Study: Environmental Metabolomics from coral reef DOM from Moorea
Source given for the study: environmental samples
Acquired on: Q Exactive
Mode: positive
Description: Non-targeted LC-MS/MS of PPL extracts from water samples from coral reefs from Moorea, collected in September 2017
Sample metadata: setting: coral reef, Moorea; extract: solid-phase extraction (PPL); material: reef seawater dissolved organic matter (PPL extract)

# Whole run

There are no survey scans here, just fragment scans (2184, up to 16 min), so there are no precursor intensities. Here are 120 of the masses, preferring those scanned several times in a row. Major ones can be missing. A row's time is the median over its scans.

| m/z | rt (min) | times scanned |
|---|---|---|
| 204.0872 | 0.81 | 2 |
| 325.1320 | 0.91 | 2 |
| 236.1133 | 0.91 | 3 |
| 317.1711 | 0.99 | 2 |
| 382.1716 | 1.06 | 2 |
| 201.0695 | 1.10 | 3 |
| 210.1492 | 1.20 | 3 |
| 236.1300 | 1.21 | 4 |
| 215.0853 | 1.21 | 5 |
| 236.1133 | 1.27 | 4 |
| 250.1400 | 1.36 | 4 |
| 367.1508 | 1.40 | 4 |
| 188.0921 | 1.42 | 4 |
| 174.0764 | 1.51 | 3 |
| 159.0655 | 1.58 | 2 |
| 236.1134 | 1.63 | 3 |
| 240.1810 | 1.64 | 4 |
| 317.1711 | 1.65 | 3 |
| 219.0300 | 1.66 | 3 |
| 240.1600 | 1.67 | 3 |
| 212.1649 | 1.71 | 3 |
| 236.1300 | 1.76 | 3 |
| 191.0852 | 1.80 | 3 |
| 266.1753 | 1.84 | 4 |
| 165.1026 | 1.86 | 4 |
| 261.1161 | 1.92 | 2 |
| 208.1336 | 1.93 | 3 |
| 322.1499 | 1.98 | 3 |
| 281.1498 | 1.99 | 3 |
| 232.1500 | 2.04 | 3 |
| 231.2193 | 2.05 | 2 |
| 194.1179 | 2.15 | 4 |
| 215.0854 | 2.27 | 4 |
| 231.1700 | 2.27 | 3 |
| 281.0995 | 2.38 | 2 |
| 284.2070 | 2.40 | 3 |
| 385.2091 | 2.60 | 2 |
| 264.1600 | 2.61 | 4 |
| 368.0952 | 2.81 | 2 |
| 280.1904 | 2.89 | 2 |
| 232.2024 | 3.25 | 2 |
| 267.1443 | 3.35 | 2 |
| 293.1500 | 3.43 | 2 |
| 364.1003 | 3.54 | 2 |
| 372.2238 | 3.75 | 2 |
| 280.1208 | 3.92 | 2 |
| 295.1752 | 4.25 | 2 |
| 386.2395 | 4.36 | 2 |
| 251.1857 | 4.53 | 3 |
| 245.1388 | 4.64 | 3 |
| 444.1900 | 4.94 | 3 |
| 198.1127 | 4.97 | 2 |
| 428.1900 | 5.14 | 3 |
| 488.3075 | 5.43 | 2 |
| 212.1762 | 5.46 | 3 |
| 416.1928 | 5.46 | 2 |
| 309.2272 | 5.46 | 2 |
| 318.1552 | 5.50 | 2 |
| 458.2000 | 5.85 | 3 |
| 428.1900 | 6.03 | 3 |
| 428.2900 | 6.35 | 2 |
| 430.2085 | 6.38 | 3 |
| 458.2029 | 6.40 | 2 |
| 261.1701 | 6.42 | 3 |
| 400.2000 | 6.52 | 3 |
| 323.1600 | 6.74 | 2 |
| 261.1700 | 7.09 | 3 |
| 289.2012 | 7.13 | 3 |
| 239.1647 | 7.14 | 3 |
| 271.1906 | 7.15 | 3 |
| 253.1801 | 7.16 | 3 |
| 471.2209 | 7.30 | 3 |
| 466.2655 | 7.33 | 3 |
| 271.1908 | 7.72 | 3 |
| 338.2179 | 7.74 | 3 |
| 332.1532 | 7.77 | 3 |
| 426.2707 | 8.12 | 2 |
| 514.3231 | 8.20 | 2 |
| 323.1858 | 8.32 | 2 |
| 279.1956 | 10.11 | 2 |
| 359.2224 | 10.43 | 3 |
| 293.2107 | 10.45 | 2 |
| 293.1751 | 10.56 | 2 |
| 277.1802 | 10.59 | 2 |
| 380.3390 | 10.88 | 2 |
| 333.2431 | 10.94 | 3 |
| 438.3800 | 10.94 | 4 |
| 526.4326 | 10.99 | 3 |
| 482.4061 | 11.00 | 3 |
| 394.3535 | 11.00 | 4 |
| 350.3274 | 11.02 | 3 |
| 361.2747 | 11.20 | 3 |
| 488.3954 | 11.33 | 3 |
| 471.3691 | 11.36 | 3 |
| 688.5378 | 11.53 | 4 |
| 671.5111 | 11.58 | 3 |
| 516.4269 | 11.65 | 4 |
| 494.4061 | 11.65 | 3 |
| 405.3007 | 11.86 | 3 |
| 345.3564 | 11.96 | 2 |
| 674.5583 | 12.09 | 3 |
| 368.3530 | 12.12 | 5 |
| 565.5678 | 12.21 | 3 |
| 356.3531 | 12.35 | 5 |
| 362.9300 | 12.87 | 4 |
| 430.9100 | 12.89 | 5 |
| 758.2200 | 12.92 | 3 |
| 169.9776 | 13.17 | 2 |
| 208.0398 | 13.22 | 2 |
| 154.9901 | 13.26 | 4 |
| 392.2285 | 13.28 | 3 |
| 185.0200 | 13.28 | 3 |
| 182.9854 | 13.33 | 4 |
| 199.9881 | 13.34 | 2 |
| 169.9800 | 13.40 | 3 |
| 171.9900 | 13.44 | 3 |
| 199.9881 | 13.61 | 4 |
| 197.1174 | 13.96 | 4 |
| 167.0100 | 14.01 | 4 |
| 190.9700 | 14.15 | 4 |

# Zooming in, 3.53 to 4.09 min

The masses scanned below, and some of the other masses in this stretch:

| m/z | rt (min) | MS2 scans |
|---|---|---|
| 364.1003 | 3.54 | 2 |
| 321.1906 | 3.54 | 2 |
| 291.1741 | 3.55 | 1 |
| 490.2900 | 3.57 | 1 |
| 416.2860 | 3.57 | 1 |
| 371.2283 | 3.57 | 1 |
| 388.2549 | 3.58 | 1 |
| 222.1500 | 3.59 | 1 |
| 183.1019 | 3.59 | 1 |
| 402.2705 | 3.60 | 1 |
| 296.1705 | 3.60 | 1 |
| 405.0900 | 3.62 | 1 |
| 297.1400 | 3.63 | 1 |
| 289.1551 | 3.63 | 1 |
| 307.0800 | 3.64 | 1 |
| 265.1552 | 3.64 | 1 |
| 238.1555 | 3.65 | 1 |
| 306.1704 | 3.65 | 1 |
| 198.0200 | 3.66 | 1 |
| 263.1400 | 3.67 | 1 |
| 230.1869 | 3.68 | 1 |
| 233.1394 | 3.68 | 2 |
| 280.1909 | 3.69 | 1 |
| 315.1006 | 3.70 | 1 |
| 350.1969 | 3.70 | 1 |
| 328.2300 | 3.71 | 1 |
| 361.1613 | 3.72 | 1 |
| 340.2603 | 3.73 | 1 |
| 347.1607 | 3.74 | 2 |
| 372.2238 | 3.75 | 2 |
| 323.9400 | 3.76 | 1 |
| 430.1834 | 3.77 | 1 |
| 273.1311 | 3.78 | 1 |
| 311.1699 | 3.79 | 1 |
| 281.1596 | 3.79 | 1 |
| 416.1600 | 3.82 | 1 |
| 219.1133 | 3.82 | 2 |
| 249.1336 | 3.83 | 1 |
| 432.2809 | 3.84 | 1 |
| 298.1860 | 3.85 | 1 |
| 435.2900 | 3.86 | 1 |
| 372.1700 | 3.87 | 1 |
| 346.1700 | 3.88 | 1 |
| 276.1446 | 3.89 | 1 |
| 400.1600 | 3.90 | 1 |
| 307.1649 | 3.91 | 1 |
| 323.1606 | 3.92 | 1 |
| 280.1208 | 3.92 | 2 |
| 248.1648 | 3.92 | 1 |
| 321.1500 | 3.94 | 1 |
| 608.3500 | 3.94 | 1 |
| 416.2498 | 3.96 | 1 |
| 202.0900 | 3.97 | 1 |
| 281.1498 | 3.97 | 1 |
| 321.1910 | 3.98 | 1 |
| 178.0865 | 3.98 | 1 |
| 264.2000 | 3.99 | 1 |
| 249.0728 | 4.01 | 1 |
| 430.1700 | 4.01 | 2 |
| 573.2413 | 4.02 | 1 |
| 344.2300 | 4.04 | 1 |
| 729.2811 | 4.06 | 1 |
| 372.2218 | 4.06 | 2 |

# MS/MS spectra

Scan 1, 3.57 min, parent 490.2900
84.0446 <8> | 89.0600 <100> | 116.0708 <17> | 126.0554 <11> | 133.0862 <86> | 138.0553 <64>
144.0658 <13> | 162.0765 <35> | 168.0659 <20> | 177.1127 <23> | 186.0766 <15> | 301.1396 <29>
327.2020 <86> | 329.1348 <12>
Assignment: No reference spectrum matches. No confident formula. Low-mass fragments fit 168.0659 C8H10NO3+, 162.0765 C6H12NO4+, 144.0658 C6H10NO3+, 138.0553 C7H8NO2+, 133.0862 C6H13O3+, 126.0554 C6H8NO2+, 116.0708 C5H10NO2+, 89.0600 C4H9O2+, 84.0446 C4H6NO+. Possible markers: 133.0862 (polyethylene glycol unit), 89.0600 (polyethylene glycol unit).

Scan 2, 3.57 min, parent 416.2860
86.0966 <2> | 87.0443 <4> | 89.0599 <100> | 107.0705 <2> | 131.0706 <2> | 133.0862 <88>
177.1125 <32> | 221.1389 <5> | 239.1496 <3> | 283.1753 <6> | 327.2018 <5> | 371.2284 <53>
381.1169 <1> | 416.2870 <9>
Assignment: Likely formula C18H38O9 ([M+NH4]+, ion C18H42NO9+). Estimated probability 0.84. Class: Organooxygen compounds.
Fragment ions: 416.2870 C18H42NO9+ precursor; 371.2284 C16H35O9+; 327.2018 C14H31O8+; 283.1753 C12H27O7+; 221.1389 C10H21O5+; 177.1125 C8H17O4+; 133.0862 C6H13O3+; 89.0599 C4H9O2+; 87.0443 C4H7O2+
Ranked candidates for C18H38O9 [M+NH4]+: 3,6,9,12,15,18,21,24-octaoxahexacosan-1-ol, CCOCCOCCOCCOCCOCCOCCOCCOCCO, p=0.41; something else, p=0.59

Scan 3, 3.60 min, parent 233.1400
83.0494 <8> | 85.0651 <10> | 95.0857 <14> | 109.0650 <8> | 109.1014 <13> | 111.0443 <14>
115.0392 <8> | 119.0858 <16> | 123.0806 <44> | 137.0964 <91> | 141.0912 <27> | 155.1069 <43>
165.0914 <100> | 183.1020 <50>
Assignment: Likely formula C11H20O5 ([M+H]+, ion C11H21O5+). Estimated probability 0.95.
Fragment ions: 183.1020 C10H15O3+; 165.0914 C10H13O2+; 155.1069 C9H15O2+; 141.0912 C8H13O2+; 137.0964 C9H13O+; 123.0806 C8H11O+; 119.0858 C9H11+; 115.0392 C5H7O3+; 111.0443 C6H7O2+; 109.1014 C8H13+; 109.0650 C7H9O+; 95.0857 C7H11+; 85.0651 C5H9O+; 83.0494 C5H7O+

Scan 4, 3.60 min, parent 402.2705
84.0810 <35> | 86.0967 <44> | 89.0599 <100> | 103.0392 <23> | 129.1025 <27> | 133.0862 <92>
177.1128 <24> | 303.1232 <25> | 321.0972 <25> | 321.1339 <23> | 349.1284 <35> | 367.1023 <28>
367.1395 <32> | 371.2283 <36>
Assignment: Ion formula probably C17H40NO9+. This scan alone may not settle the call. Estimated probability 0.79.
Fragment ions: 371.2283 C16H35O9+; 177.1128 C8H17O4+; 133.0862 C6H13O3+; 103.0392 C4H7O3+; 89.0599 C4H9O2+

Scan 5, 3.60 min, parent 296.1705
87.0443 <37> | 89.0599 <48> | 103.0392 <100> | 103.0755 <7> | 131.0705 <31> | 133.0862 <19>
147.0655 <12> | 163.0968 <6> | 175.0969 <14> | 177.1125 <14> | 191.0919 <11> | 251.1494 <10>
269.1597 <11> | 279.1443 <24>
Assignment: Tentatively 1,4,7,10,13,16-hexaoxacyclooctadecan-2-one, O=C1COCCOCCOCCOCCOCCO1 (C12H22O7, [M+NH4]+). Estimated probability 0.66.
Fragment ions: 279.1443 C12H23O7+; 269.1597 C11H25O7+; 251.1494 C11H23O6+; 191.0919 C8H15O5+; 177.1125 C8H17O4+; 175.0969 C8H15O4+; 163.0968 C7H15O4+; 147.0655 C6H11O4+; 133.0862 C6H13O3+; 131.0705 C6H11O3+; 103.0755 C5H11O2+; 103.0392 C4H7O3+; 89.0599 C4H9O2+; 87.0443 C4H7O2+
Ranked candidates for C12H22O7 [M+NH4]+: 1,4,7,10,13,16-hexaoxacyclooctadecan-2-one, O=C1COCCOCCOCCOCCOCCO1, p=0.66; something else, p=0.34

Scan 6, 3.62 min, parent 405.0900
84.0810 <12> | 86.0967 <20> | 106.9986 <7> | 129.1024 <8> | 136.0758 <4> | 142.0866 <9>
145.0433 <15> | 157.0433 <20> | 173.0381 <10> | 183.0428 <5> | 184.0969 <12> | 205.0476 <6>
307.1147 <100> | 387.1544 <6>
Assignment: [M+H]+ of C12H25N2O7PS2, probably CSSCCNC(=O)CCNC(=O)C(O)C(C)(C)COP(=O)(O)O. Estimated probability 0.72.
Fragment ions: 307.1147 C12H23N2O3S2+ from *CC(C)(C)C(O)C(=O)NCCC(=O)NCCSSC; 184.0969 C9H14NO3+; 173.0381 C6H9N2O2S+; 157.0433 C6H9N2OS+; 145.0433 C5H9N2OS+; 142.0866 C7H12NO2+; 136.0758 C8H10NO+; 129.1024 C6H13N2O+; 86.0967 C5H12N+; 84.0810 C5H10N+
Ranked candidates for C12H25N2O7PS2 [M+H]+: CSSCCNC(=O)CCNC(=O)C(O)C(C)(C)COP(=O)(O)O, p=0.72; something else, p=0.28

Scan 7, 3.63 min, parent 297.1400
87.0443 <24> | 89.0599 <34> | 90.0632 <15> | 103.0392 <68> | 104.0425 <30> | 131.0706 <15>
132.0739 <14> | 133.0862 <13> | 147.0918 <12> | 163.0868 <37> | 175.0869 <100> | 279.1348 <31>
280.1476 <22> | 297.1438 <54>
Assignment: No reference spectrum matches. No confident formula. Low-mass fragments fit 147.0918 C9H11N2+, 89.0599 C4H9O2+, 87.0443 C4H7O2+. Possible markers: 89.0599 (polyethylene glycol unit).

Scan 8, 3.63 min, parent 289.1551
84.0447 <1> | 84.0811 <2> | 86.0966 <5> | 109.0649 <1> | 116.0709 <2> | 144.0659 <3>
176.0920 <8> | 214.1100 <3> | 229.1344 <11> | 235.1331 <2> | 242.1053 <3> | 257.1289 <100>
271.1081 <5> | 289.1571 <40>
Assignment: Tentatively COC(=O)c1ccc(C)cc1C1=NC(C)(C(C)C)C(=O)N1 (C16H20N2O3, [M+H]+). Estimated probability 0.61.
Fragment ions: 289.1571 C16H21N2O3+ precursor; 257.1289 C15H17N2O2+; 229.1344 C14H17N2O+; 86.0966 C5H12N+
Ranked candidates for C16H20N2O3 [M+H]+: COC(=O)c1ccc(C)cc1C1=NC(C)(C(C)C)C(=O)N1, p=0.61; Imazamethabenz methyl (meta), COC(=O)c1cc(C)ccc1C1=NC(C)(C(C)C)C(=O)N1, p=0.16; Rollipyrrole, C=CC1=C(C)C(=O)NC1(C=C1NC(=O)C(CC)=C1C)OC, p=0.06; CCC1=C(C)C(=O)NC1=Cc1[nH]c(C)c(C(=O)OC)c1C, p=0.04; something else, p=0.13

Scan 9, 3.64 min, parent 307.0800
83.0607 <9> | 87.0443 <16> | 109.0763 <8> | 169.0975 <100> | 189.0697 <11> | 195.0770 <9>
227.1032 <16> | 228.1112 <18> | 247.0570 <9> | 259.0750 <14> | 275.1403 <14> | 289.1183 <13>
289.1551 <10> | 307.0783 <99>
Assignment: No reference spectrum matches. No confident formula. Low-mass fragments fit 169.0975 C8H13N2O2+, 109.0763 C6H9N2+, 87.0443 C4H7O2+, 83.0607 C4H7N2+.

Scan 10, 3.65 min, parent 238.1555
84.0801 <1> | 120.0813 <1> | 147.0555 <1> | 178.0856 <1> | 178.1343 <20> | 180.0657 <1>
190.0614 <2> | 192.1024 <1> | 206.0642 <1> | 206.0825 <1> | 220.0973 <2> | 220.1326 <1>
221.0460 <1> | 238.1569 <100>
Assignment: Ion formula probably C12H20N3O2+. Another ion of the same compound would help confirm this. Estimated probability 0.82.
Fragment ions: 238.1569 C12H20N3O2+ precursor; 192.1024 C11H14NO2+; 178.1343 C10H16N3+; 178.0856 C10H12NO2+

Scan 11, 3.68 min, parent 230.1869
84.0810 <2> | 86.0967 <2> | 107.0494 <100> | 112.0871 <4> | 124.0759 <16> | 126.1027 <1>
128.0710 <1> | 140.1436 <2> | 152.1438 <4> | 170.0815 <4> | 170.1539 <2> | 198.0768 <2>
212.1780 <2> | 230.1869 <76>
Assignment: Ion formula probably C11H24N3O2+. This spectrum alone may not be enough to confirm it. Estimated probability 0.71.
Fragment ions: 230.1869 C11H24N3O2+ precursor; 124.0759 C7H10NO+; 112.0871 C5H10N3+; 107.0494 C7H7O+

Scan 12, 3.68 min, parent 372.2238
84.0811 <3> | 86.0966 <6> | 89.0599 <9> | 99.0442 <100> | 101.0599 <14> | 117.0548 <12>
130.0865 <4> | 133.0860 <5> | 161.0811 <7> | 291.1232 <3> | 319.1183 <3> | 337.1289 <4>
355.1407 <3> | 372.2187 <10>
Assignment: Likely formula C15H30O9 ([M+NH4]+, ion C15H34NO9+). Estimated probability 0.96. Class: Carboxylic acids and derivatives.
Fragment ions: 161.0811 C7H13O4+; 133.0860 C6H13O3+; 117.0548 C5H9O3+; 101.0599 C5H9O2+; 99.0442 C5H7O2+; 89.0599 C4H9O2+

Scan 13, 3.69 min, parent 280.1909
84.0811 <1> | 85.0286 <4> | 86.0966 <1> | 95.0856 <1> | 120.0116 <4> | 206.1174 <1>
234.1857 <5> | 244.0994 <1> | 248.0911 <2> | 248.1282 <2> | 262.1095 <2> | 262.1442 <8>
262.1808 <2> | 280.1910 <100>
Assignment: Ion formula probably C16H26NO3+. This scan alone may not settle the call.

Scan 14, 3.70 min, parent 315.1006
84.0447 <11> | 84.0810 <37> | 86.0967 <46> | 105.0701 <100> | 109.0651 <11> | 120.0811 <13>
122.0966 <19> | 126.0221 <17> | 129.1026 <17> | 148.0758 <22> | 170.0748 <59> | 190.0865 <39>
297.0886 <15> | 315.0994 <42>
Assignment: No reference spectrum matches. No confident formula. Low-mass fragments fit 129.1026 C6H13N2O+, 122.0966 C8H12N+, 120.0811 C8H10N+, 109.0651 C7H9O+, 105.0701 C8H9+, 86.0967 C5H12N+, 84.0810 C5H10N+, 84.0447 C4H6NO+. Possible markers: 86.0967 (leucine or isoleucine immonium), 84.0810 (lysine or pipecolate immonium).

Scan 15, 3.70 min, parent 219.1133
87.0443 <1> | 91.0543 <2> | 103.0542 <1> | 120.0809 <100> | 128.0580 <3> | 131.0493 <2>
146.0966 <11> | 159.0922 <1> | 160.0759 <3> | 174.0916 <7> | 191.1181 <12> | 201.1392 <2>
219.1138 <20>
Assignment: The ion is C12H15N2O2+. Estimated probability 1.00. Class: Carboxylic acids and derivatives.
Fragment ions: 219.1138 C12H15N2O2+ precursor; 191.1181 C11H15N2O+; 174.0916 C11H12NO+; 146.0966 C10H12N+; 120.0809 C8H10N+
Ranked candidates for C12H14N2O2 [M+H]+: Cyclo(L-Phe-Ala), CC1NC(=O)C(Cc2ccccc2)NC1=O, p=0.46; something else, p=0.54

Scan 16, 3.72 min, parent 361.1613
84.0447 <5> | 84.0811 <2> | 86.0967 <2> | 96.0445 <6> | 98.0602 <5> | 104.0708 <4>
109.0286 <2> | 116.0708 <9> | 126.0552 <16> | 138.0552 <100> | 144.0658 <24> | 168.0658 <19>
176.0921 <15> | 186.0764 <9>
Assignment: Level 3: related to the [M+H]+ ion of (anNAM)-A, CC(=O)NC1C2OCC(O2)C(O)C1OC(C)C(=O)NC(C)C(=O)O, with +CH2 (+14.0157 Da). Ion C15H25N2O8+, neutral C15H24N2O8. The scaffold is a hypothesis.
Fragment ions: 186.0764 C8H12NO4+; 176.0921 C7H14NO4+; 168.0658 C8H10NO3+; 144.0658 C6H10NO3+; 138.0552 C7H8NO2+; 126.0552 C6H8NO2+; 104.0708 C4H10NO2+; 98.0602 C5H8NO+; 86.0967 C5H12N+; 84.0811 C5H10N+; 84.0447 C4H6NO+

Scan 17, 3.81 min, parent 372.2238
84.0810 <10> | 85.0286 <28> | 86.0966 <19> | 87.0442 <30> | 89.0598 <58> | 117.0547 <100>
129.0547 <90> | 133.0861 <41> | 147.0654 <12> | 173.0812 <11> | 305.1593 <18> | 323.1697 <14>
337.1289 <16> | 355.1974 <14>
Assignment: Level 4: C15H34NO9+.
Fragment ions: 355.1974 C15H31O9+; 323.1697 C14H27O8+; 305.1593 C14H25O7+; 173.0812 C8H13O4+; 147.0654 C6H11O4+; 133.0861 C6H13O3+; 129.0547 C6H9O3+; 117.0547 C5H9O3+; 89.0598 C4H9O2+; 87.0442 C4H7O2+; 85.0286 C4H5O2+

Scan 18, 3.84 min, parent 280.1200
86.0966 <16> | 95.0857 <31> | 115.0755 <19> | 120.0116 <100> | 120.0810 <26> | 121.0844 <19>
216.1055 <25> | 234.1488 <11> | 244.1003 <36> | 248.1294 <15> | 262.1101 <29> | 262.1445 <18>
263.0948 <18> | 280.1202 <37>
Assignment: Likely formula C11H21NO5S ([M+H]+, ion C11H22NO5S+). Estimated probability 0.93. Class: Carboxylic acids and derivatives.
Fragment ions: 280.1202 C11H22NO5S+ precursor; 263.0948 C11H19O5S+; 262.1101 C11H20NO4S+; 244.1003 C11H18NO3S+; 216.1055 C10H18NO2S+; 120.0810 C8H10N+; 120.0116 C3H6NO2S+; 115.0755 C6H11O2+; 95.0857 C7H11+; 86.0966 C5H12N+
Ranked candidates for C11H21NO5S [M+H]+: CCCCCC(O)C(SCC(N)C(=O)O)C(=O)O (in silico), p=0.15; something else, p=0.85

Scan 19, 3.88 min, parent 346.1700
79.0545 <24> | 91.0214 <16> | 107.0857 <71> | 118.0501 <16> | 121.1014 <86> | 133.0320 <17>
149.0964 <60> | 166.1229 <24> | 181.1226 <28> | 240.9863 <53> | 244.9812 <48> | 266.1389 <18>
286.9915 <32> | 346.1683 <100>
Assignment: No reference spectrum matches. No confident formula. Low-mass fragments fit 166.1229 C10H16NO+, 149.0964 C10H13O+, 121.1014 C9H13+, 118.0501 C4H8NO3+, 107.0857 C8H11+, 79.0545 C6H7+.

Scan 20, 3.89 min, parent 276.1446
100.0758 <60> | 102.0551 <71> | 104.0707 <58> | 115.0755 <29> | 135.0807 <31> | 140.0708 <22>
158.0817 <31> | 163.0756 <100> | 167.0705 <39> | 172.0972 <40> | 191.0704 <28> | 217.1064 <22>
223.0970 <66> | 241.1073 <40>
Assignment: Ion formula probably C12H22NO6+. Estimated probability 0.90.
Fragment ions: 241.1073 C12H17O5+; 223.0970 C12H15O4+; 191.0704 C11H11O3+; 172.0972 C8H14NO3+; 167.0705 C9H11O3+; 163.0756 C10H11O2+; 158.0817 C7H12NO3+; 135.0807 C9H11O+; 115.0755 C6H11O2+

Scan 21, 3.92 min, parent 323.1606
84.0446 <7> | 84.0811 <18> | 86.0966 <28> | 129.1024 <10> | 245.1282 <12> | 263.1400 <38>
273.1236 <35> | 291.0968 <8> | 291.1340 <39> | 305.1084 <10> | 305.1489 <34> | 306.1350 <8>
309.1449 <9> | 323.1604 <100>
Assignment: Ion formula probably C16H23N2O5+. Estimated probability 0.82.
Fragment ions: 323.1604 C16H23N2O5+ precursor; 309.1449 C15H21N2O5+; 306.1350 C16H20NO5+; 305.1489 C16H21N2O4+; 291.1340 C15H19N2O4+; 273.1236 C15H17N2O3+; 263.1400 C14H19N2O3+; 245.1282 C14H17N2O2+; 129.1024 C6H13N2O+; 86.0966 C5H12N+; 84.0811 C5H10N+; 84.0446 C4H6NO+

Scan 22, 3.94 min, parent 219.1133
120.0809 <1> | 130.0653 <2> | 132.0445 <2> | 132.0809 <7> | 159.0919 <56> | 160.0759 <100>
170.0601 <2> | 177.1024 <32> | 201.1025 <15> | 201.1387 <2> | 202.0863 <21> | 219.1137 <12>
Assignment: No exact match. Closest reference: C5:0 Serotonin, CCCCC(=O)NCCc1c[nH]c2ccc(O)cc12 ([M+H]+ 261.1598), shifted by -42.0470 (-C3H6). So [M+H]+ of C12H14N2O2. The link is tentative.
Fragment ions: 219.1137 C12H15N2O2+ precursor; 202.0863 C12H12NO2+; 201.1025 C12H13N2O+; 177.1024 C10H13N2O+; 160.0759 C10H10NO+; 159.0919 C10H11N2+; 132.0809 C9H10N+; 132.0445 C8H6NO+

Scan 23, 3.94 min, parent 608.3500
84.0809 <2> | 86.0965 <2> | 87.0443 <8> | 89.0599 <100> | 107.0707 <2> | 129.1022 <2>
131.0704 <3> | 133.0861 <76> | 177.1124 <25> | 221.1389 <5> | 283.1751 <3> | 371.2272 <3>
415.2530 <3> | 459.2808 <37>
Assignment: Likely formula C25H50O15 ([M+NH4]+, ion C25H54NO15+). Estimated probability 0.93. Class: Organooxygen compounds.
Fragment ions: 459.2808 C20H43O11+; 221.1389 C10H21O5+; 177.1124 C8H17O4+; 133.0861 C6H13O3+; 89.0599 C4H9O2+; 87.0443 C4H7O2+
Ranked candidates for C25H50O15 [M+NH4]+: OCCOCCOCCOCCOCCOCCOCCOCCOCCOCCOC1OCC(O)C(O)C1O (in silico), p=0.13; OCCOCCOCCOCCOCCOCCOCCOCCOCCOCCOC1OC(CO)C(O)C1O (in silico), p=0.06; O=C(O)OCCOCCOCCOCCOCCOCCOCCOCCOCCOCCOCCOCCO, p=0.04; something else, p=0.77

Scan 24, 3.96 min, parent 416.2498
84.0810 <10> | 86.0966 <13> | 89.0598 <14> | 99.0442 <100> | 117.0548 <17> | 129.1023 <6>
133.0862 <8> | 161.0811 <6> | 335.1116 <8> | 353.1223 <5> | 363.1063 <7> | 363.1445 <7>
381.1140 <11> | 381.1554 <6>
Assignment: Likely formula C17H34O10 ([M+NH4]+, ion C17H38NO10+). Estimated probability 0.94.
Fragment ions: 161.0811 C7H13O4+; 133.0862 C6H13O3+; 117.0548 C5H9O3+; 99.0442 C5H7O2+; 89.0598 C4H9O2+

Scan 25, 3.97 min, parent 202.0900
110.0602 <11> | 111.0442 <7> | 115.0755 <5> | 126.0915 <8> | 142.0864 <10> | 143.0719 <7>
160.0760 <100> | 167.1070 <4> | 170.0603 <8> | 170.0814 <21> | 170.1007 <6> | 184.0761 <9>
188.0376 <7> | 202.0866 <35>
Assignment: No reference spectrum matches. No confident formula. Low-mass fragments fit 142.0864 C7H12NO2+, 126.0915 C7H12NO+, 111.0442 C6H7O2+, 110.0602 C6H8NO+.

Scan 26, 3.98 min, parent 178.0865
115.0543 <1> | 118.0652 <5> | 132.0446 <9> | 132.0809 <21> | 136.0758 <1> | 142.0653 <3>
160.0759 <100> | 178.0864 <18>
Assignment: Likely formula C10H11NO2 ([M+H]+, ion C10H12NO2+). Estimated probability 0.90.
Fragment ions: 178.0864 C10H12NO2+ precursor; 160.0759 C10H10NO+; 132.0809 C9H10N+; 132.0446 C8H6NO+; 118.0652 C8H8N+
Ranked candidates for C10H11NO2 [M+H]+: 3-(2-hydroxyethyl)-1,3-dihydroindol-2-one, O=C1Nc2ccccc2C1CCO, p=0.09; 3-hydroxy-1,3,4,5-tetrahydro-1-benzazepin-2-one, O=C1Nc2ccccc2CCC1O, p=0.08; 3a-Hydroxyfuroindoline, OC12CCOC1Nc1ccccc12, p=0.04; CC1c2ccccc2NC(=O)C1O (in silico), p=0.03; something else, p=0.76

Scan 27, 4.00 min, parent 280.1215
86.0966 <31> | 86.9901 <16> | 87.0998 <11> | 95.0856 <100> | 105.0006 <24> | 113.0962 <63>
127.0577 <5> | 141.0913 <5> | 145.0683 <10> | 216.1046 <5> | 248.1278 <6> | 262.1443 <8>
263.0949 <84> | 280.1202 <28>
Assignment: The ion is C11H22NO5S+. Estimated probability 0.98.
Fragment ions: 280.1202 C11H22NO5S+ precursor; 263.0949 C11H19O5S+; 145.0683 C7H13OS+; 141.0913 C8H13O2+; 127.0577 C7H11S+; 113.0962 C7H13O+; 105.0006 C3H5O2S+; 95.0856 C7H11+; 86.9901 C3H3OS+; 86.0966 C5H12N+

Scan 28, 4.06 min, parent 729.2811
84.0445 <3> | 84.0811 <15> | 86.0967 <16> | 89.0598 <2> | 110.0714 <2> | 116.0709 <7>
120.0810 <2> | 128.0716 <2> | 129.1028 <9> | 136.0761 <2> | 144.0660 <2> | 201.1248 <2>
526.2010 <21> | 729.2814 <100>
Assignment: Likely formula C29H46N4O16 ([M+Na]+, ion C29H46N4NaO16+). Estimated probability 0.89. Class: Carboxylic acids and derivatives. Another ion of the same compound would help confirm this.
Fragment ions: 729.2814 C29H46N4NaO16+ precursor; 526.2010 C21H33N3NaO11+; 201.1248 C12H18NaO+; 144.0660 C6H10NO3+; 136.0761 C8H10NO+; 129.1028 C6H13N2O+; 128.0716 C6H10NO2+; 120.0810 C8H10N+; 116.0709 C5H10NO2+; 110.0714 C5H8N3+; 89.0598 C4H9O2+; 86.0967 C5H12N+; 84.0811 C5H10N+; 84.0445 C4H6NO+

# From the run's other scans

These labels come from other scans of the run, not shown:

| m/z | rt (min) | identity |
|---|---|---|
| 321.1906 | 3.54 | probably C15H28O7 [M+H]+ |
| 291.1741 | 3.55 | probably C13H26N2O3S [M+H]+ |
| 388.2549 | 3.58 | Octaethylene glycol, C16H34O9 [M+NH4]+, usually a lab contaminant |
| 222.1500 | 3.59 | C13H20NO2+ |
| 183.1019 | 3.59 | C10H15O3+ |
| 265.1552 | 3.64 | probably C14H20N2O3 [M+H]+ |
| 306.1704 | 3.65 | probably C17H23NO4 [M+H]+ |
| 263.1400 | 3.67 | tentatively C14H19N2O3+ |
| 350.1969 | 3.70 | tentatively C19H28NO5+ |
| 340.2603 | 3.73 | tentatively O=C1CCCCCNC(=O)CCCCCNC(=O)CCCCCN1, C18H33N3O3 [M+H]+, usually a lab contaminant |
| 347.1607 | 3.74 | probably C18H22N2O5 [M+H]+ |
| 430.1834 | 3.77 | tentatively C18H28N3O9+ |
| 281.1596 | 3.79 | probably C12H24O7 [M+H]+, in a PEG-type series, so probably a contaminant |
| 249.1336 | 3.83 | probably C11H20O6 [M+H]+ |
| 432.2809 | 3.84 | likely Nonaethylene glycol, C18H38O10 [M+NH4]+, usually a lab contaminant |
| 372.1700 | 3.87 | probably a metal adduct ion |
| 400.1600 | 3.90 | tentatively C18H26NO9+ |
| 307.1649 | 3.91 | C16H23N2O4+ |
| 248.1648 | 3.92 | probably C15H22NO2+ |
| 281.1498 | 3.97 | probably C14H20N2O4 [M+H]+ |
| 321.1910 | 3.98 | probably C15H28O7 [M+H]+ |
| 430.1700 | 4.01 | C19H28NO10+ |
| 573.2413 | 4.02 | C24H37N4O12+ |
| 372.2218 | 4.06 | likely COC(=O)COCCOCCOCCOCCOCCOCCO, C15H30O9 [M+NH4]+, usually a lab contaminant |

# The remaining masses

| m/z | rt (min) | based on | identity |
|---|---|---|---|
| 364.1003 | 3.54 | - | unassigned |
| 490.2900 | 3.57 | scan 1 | unassigned |
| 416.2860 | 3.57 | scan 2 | probably C18H38O9 [M+NH4]+ |
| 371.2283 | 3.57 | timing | probably [M+H]+ of the molecule that gives 388.2549 (Octaethylene glycol), usually a lab contaminant |
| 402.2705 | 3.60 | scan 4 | tentatively C17H40NO9+ |
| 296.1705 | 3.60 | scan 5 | tentatively 1,4,7,10,13,16-hexaoxacyclooctadecan-2-one, C12H22O7 [M+NH4]+, usually a lab contaminant |
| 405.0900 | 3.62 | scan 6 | likely CSSCCNC(=O)CCNC(=O)C(O)C(C)(C)COP(=O)(O)O, C12H25N2O7PS2 [M+H]+ |
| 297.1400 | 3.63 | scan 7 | unassigned |
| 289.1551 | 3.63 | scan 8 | tentatively COC(=O)c1ccc(C)cc1C1=NC(C)(C(C)C)C(=O)N1, C16H20N2O3 [M+H]+ |
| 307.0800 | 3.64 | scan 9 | unassigned |
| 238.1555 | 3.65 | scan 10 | tentatively C12H20N3O2+ |
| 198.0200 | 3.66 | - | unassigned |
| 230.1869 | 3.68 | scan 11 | tentatively C11H24N3O2+ |
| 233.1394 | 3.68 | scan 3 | probably C11H20O5 [M+H]+ |
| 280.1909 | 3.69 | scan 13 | tentatively C16H26NO3+ |
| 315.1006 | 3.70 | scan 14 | unassigned |
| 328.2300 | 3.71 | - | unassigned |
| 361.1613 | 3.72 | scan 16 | probably C15H24N2O8 [M+H]+ |
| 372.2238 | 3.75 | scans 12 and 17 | probably C15H30O9 [M+NH4]+ |
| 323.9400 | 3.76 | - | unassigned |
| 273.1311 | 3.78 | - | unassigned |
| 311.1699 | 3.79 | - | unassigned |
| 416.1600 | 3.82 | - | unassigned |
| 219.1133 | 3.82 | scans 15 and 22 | probably C12H14N2O2 [M+H]+ |
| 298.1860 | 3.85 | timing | probably [M+NH4]+ of the molecule that gives 281.1596 (C12H24O7), in a PEG-type series, so probably a contaminant |
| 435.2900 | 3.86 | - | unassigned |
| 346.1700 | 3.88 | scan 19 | unassigned |
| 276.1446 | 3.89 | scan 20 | tentatively C12H22NO6+ |
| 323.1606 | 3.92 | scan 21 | tentatively C16H23N2O5+ |
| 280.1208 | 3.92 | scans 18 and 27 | probably C11H21NO5S [M+H]+ |
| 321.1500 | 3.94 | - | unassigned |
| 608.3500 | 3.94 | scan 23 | probably C25H50O15 [M+NH4]+ |
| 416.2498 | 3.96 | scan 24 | probably C17H34O10 [M+NH4]+ |
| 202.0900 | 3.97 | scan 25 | unassigned |
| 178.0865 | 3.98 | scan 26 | probably C10H11NO2 [M+H]+ |
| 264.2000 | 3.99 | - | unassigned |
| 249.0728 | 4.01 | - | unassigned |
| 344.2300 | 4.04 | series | likely a PEG-type polymer or detergent, one of a series 44.026 Da apart in neutral mass |
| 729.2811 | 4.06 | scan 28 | probably C29H46N4O16 [M+Na]+ |

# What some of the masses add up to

- At 3.58 min, 2 masses probably come from one molecule, Octaethylene glycol (C16H34O9), usually a lab contaminant: 388.2549 [M+NH4]+ and 371.2283 [M+H]+.
- At 3.79 min, 2 masses probably come from one molecule, C12H24O7, in a PEG-type series, so probably a contaminant: 281.1596 [M+H]+ and 298.1860 [M+NH4]+.